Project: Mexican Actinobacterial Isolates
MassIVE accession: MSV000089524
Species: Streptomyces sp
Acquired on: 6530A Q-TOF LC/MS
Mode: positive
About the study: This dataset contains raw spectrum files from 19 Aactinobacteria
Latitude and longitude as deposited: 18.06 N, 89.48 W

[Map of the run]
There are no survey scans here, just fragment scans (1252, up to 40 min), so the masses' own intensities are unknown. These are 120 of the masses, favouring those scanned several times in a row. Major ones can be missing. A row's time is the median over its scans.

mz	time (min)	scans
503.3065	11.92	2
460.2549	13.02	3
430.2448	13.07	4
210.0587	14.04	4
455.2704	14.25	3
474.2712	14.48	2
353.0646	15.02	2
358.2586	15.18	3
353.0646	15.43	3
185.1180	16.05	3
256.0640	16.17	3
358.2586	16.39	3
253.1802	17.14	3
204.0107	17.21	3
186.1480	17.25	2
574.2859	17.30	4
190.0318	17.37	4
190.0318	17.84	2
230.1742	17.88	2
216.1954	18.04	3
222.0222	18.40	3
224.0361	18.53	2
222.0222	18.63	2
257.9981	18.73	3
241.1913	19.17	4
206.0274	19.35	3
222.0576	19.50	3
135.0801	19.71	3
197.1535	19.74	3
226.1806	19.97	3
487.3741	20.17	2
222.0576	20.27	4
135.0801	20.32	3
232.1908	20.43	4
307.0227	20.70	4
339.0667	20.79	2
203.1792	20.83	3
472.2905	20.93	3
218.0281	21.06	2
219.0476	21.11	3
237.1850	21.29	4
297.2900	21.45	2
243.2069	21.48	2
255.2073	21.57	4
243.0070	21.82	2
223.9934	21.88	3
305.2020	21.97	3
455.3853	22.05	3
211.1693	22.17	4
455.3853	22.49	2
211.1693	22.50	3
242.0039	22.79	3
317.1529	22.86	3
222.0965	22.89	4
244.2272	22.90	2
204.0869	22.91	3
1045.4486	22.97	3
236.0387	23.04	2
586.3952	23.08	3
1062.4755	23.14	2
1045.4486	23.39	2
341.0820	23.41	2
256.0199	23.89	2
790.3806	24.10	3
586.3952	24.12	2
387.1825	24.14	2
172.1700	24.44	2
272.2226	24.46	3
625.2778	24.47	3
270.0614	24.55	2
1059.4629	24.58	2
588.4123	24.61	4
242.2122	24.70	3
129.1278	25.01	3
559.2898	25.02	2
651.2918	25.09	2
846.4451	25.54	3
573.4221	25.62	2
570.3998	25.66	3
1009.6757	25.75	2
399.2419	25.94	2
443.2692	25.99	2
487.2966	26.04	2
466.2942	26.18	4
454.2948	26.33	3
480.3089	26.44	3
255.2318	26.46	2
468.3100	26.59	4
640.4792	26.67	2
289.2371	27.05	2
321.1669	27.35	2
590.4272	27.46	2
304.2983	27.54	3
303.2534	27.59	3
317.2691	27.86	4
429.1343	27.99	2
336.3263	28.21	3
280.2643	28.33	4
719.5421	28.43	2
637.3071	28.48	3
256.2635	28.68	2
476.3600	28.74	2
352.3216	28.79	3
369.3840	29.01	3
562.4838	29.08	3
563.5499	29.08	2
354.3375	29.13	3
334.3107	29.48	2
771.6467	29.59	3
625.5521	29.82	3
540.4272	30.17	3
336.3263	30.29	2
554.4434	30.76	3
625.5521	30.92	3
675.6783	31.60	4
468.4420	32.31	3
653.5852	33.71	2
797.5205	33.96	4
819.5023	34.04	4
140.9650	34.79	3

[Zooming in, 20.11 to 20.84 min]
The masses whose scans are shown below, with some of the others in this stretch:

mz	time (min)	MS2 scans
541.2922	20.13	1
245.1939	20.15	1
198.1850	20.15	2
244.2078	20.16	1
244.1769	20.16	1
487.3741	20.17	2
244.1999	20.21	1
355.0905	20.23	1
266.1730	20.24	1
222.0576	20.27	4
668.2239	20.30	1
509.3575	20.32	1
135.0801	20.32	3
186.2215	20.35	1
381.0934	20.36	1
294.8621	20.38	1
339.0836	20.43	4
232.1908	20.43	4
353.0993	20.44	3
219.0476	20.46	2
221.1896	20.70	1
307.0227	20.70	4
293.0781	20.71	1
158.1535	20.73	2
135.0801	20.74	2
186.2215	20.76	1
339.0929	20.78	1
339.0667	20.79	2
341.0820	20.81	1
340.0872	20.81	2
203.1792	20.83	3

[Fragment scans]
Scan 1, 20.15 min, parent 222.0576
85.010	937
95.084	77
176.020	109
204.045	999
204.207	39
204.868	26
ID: C11H12NO2S+; most likely C11H11NO2S as [M+H]+. No structure assigned.
Assigned peaks: 204.045: C11H10NOS+; 85.010: C4H5S+

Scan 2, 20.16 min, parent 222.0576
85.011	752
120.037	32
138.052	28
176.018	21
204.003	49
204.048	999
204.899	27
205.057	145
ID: C11H12NO2S+; most likely C11H11NO2S as [M+H]+. No structure assigned.
Assigned peaks: 204.048: C11H10NOS+; 85.011: C4H5S+

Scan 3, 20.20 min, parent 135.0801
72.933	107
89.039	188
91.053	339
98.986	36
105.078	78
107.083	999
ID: C9H11O+; most likely C9H10O as [M+H]+. No structure assigned.

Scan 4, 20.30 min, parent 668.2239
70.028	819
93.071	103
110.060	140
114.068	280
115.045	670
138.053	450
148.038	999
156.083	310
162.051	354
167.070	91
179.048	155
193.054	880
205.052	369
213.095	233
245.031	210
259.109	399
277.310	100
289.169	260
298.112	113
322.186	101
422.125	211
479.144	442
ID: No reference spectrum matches. Formula: undetermined. Fragments with one fitting formula: 93.071 C7H9+, 70.028 C3H4NO+.

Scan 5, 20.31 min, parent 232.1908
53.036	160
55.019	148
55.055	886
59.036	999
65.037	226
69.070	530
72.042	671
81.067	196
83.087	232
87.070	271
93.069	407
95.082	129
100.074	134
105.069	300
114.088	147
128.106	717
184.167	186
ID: C12H26NO3+; most likely C12H25NO3 as [M+H]+. No structure assigned. A better scan would help confirm this.
Assigned peaks: 128.106: C7H14NO+; 105.069: C8H9+; 100.074: C5H10NO+; 93.069: C7H9+; 83.087: C6H11+; 69.070: C5H9+; 65.037: C5H5+; 55.055: C4H7+; 55.019: C3H3O+

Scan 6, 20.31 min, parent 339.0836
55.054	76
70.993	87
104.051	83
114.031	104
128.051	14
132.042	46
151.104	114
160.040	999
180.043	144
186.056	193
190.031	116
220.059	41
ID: C15H19N2O3S2+; most likely C15H18N2O3S2 as [M+H]+. No structure assigned. A better scan would help confirm this.
Assigned peaks: 190.031: C10H8NOS+; 160.040: C9H6NO2+; 70.993: C3H3S+; 55.054: C4H7+

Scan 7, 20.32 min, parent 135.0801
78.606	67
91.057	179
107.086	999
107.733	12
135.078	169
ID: C9H11O+; most likely C9H10O as [M+H]+. No structure assigned. Likely class: Benzene and substituted derivatives.
Assigned peaks: 107.086: C8H11+
Possible structures for C9H10O [M+H]+ (probability): 2,4-Dimethylbenzaldehyde, Cc1ccc(C=O)c(C)c1: 23%; 3,4-Dimethylbenzaldehyde, Cc1ccc(C=O)cc1C: 17%; 3,5-Dimethylbenzaldehyde, Cc1cc(C)cc(C=O)c1: 5%; 2,5-dimethylbenzaldehyde, Cc1ccc(C)c(C=O)c1: 3%; something else: 52%

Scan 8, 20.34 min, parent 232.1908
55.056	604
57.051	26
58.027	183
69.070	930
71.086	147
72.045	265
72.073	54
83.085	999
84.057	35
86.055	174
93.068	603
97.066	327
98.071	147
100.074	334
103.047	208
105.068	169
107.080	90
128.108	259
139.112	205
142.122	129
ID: C12H26NO3+; most likely C12H25NO3 as [M+H]+. No structure assigned. A better scan would help confirm this.
Assigned peaks: 142.122: C8H16NO+; 139.112: C9H15O+; 128.108: C7H14NO+; 100.074: C5H10NO+; 97.066: C6H9O+; 93.068: C7H9+; 83.085: C6H11+; 72.045: C3H6NO+; 71.086: C5H11+; 69.070: C5H9+; 58.027: C2H4NO+

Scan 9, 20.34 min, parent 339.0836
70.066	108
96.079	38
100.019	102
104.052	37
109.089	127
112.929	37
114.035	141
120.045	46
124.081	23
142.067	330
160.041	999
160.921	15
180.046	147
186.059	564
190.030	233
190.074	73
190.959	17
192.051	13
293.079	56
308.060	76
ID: C15H19N2O3S2+; most likely C15H18N2O3S2 as [M+H]+. No structure assigned. A better scan would help confirm this.
Assigned peaks: 293.079: C14H17N2OS2+; 190.030: C10H8NOS+; 186.059: C8H12NO2S+; 160.041: C6H10NO2S+; 142.067: C7H12NS+; 120.045: C7H6NO+; 70.066: C4H8N+

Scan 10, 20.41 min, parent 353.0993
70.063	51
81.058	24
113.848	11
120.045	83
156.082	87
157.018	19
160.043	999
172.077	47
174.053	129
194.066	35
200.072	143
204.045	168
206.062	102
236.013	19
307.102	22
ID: Tentative composition C16H21N2O3S2+. A better scan would help confirm this.
Assigned peaks: 206.062: C11H12NOS+; 204.045: C11H10NOS+; 174.053: C10H8NO2+; 160.043: C6H10NO2S+; 120.045: C7H6NO+
Possible structures for C16H20N2O3S2 [M+H]+ (probability): Watasemycin B, CC1SC(c2ccccc2O)=NC1C1SCC(C)(C(=O)O)N1C: 29%; something else: 71%

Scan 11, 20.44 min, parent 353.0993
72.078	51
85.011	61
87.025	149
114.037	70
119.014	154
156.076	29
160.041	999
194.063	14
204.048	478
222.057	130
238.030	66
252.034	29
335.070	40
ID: Tentative composition C16H21N2O3S2+.
Assigned peaks: 238.030: C14H8NOS+; 222.057: C11H12NO2S+; 204.048: C11H10NOS+; 160.041: C6H10NO2S+; 114.037: C5H8NS+; 87.025: C4H7S+; 85.011: C4H5S+
Possible structures for C16H20N2O3S2 [M+H]+ (probability): Watasemycin B, CC1SC(c2ccccc2O)=NC1C1SCC(C)(C(=O)O)N1C: 26%; something else: 74%

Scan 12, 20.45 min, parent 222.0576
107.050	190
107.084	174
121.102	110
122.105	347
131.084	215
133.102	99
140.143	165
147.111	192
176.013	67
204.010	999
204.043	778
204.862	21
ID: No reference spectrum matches. Formula: undetermined.

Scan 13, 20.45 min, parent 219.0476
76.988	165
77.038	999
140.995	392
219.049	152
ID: Diphenylsulfone, O=S(=O)(c1ccccc1)c1ccccc1; C12H10O2S, [M+H]+. No standard was run.
Assigned peaks: 219.049: C12H11O2S+ (precursor); 77.038: C6H5+ phenyl
Possible structures for C12H10O2S [M+H]+ (probability): Diphenylsulfone, O=S(=O)(c1ccccc1)c1ccccc1: 96%; something else: 4%

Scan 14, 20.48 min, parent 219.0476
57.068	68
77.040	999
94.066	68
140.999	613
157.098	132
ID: [M+H]+ of C12H10O2S, probably Diphenylsulfone, O=S(=O)(c1ccccc1)c1ccccc1. Some main peaks are unassigned, so the spectrum may be mixed.

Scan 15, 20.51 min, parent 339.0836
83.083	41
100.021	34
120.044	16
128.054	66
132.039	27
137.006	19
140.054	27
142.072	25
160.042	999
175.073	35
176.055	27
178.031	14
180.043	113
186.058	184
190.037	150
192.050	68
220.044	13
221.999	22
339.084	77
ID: C15H19N2O3S2+; most likely C15H18N2O3S2 as [M+H]+. No structure assigned.
Assigned peaks: 339.084: C15H19N2O3S2+ (precursor); 192.050: C7H14NOS2+; 186.058: C8H12NO2S+; 160.042: C6H10NO2S+; 128.054: C6H10NS+

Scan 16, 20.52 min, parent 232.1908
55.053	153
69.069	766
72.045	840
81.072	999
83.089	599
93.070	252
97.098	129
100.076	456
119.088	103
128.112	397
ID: Tentative composition C12H26NO3+.
Assigned peaks: 100.076: C5H10NO+; 93.070: C7H9+; 72.045: C3H6NO+; 69.069: C5H9+; 55.053: C4H7+
Possible structures for C12H25NO3 [M+H]+ (probability): 5-(hydroxymethyl)-6,6-dipropylpiperidine-3,4-diol, CCCC1(CCC)NCC(O)C(O)C1CO: 19%; something else: 81%

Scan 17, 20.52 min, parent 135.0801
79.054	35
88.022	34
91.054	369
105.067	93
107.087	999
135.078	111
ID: C9H11O+; most likely C9H10O as [M+H]+. No structure assigned. Likely class: Benzene and substituted derivatives.
Assigned peaks: 107.087: C8H11+; 91.054: C7H7+
Possible structures for C9H10O [M+H]+ (probability): 3,4-Dimethylbenzaldehyde, Cc1ccc(C=O)cc1C: 15%; 2,4-Dimethylbenzaldehyde, Cc1ccc(C=O)c(C)c1: 7%; 3,5-Dimethylbenzaldehyde, Cc1cc(C)cc(C=O)c1: 4%; something else: 74%

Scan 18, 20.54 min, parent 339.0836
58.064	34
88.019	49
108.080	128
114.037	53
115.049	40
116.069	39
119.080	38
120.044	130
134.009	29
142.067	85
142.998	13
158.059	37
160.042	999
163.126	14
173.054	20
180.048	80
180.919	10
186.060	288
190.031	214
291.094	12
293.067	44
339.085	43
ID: C15H19N2O3S2+; most likely C15H18N2O3S2 as [M+H]+. No structure assigned. A better scan would help confirm this.
Assigned peaks: 339.085: C15H19N2O3S2+ (precursor); 190.031: C10H8NOS+; 186.060: C8H12NO2S+; 180.048: C9H10NOS+; 160.042: C6H10NO2S+; 142.067: C7H12NS+; 120.044: C7H6NO+; 115.049: C4H7N2O2+; 114.037: C5H8NS+; 108.080: C7H10N+

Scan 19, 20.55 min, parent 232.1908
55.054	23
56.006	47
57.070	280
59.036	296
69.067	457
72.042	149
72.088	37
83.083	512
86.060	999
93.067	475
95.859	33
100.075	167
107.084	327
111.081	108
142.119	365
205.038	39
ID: The ion is C12H26NO3+.
Assigned peaks: 111.081: C7H11O+; 107.084: C8H11+; 100.075: C5H10NO+; 86.060: C4H8NO+; 57.070: C4H9+

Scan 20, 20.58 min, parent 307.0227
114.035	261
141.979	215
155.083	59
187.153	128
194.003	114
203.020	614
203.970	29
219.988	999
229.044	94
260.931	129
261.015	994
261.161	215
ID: C13H11N2O3S2+; most likely C13H10N2O3S2 as [M+H]+. No structure assigned. A better scan would help confirm this.
Assigned peaks: 261.015: C12H9N2OS2+; 229.044: C12H9N2OS+; 219.988: C10H6NOS2+; 155.083: C12H11+; 141.979: C5H4NS2+
Possible structures for C13H10N2O3S2 [M+H]+ (probability): O=C(O)C1CSC(c2csc(-c3ccccc3O)n2)=N1: 48%; C=COc1ccc2nc(C3=NC(C(=O)O)CS3)sc2c1: 5%; O=C(O)C1CSC(C=Cc2nc3ccc(O)cc3s2)=N1: 3%; something else: 44%

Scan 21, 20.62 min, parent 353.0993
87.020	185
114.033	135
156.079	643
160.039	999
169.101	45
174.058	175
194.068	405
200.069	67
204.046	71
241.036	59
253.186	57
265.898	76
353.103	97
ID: Tentatively Watasemycin B, CC1SC(c2ccccc2O)=NC1C1SCC(C)(C(=O)O)N1C (C16H20N2O3S2, [M+H]+).
Assigned peaks: 241.036: C11H13O2S2+; 204.046: C11H10NOS+; 194.068: C7H16NOS2+; 174.058: C7H12NO2S+; 169.101: C13H13+; 160.039: C9H6NO2+; 156.079: C11H10N+; 87.020: C2H3N2O2+
Possible structures for C16H20N2O3S2 [M+H]+ (probability): Watasemycin B, CC1SC(c2ccccc2O)=NC1C1SCC(C)(C(=O)O)N1C: 70%; something else: 30%

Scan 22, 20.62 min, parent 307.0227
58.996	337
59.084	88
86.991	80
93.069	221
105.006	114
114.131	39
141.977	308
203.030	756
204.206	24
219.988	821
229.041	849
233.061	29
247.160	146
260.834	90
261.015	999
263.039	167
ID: Tentatively O=C(O)C1CSC(c2csc(-c3ccccc3O)n2)=N1 (C13H10N2O3S2, [M+H]+). Likely class: Carboxylic acids and derivatives.
Assigned peaks: 261.015: C12H9N2OS2+; 229.041: C12H9N2OS+; 219.988: C10H6NOS2+; 141.977: C5H4NS2+; 86.991: C3H3OS+; 58.996: C2H3S+
Possible structures for C13H10N2O3S2 [M+H]+ (probability): O=C(O)C1CSC(c2csc(-c3ccccc3O)n2)=N1: 51%; C=COc1ccc2nc(C3=NC(C(=O)O)CS3)sc2c1: 6%; O=C(O)C1CSC(C=Cc2nc3ccc(O)cc3s2)=N1: 3%; something else: 40%

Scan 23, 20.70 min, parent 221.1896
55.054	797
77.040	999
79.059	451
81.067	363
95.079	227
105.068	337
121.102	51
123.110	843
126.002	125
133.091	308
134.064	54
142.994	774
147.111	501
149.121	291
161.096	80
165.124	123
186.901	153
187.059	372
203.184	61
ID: The ion is C15H25O+. A better scan would help confirm this. Some main peaks are unassigned, so the spectrum may be mixed.

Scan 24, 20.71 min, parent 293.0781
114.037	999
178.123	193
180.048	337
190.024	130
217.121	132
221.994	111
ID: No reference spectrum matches. Ranked ion formulas (unconfirmed): C14H17N2OS2+ 0.53. The first would be C14H16N2OS2 as [M+H]+. Assuming C14H17N2OS2+: fragments: 180.048 C9H10NOS+, 114.037 C5H8NS+.

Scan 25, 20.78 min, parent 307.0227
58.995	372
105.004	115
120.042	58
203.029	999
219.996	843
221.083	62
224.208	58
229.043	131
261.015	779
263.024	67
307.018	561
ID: Tentative composition C13H11N2O3S2+.

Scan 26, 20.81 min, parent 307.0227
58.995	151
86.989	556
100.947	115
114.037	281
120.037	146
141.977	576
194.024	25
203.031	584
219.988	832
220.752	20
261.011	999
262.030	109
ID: The ion is C13H11N2O3S2+.

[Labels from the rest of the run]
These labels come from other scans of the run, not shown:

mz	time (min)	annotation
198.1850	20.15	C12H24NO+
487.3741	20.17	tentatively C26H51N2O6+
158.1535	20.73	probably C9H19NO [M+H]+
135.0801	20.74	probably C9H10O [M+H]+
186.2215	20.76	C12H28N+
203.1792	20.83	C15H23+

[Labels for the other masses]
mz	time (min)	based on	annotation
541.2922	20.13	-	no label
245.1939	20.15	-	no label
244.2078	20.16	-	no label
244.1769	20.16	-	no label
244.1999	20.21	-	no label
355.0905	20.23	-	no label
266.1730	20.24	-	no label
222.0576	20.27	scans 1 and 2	probably C11H11NO2S [M+H]+
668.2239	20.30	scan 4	no label
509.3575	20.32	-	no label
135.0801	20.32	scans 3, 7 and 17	probably C9H10O [M+H]+
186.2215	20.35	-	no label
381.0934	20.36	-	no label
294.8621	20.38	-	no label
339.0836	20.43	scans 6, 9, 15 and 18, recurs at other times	probably C15H18N2O3S2 [M+H]+ (perhaps background, or a peak's tail)
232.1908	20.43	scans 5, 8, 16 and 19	probably C12H25NO3 [M+H]+
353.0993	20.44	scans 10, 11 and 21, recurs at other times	tentatively Watasemycin B, C16H20N2O3S2 [M+H]+ (perhaps background, or a peak's tail)
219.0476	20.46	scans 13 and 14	Diphenylsulfone, C12H10O2S [M+H]+, usually a lab contaminant
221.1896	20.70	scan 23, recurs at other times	probably C15H25O+ (the spectrum may be mixed) (perhaps background, or a peak's tail)
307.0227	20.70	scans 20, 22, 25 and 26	tentatively O=C(O)C1CSC(c2csc(-c3ccccc3O)n2)=N1, C13H10N2O3S2 [M+H]+
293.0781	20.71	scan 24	no label
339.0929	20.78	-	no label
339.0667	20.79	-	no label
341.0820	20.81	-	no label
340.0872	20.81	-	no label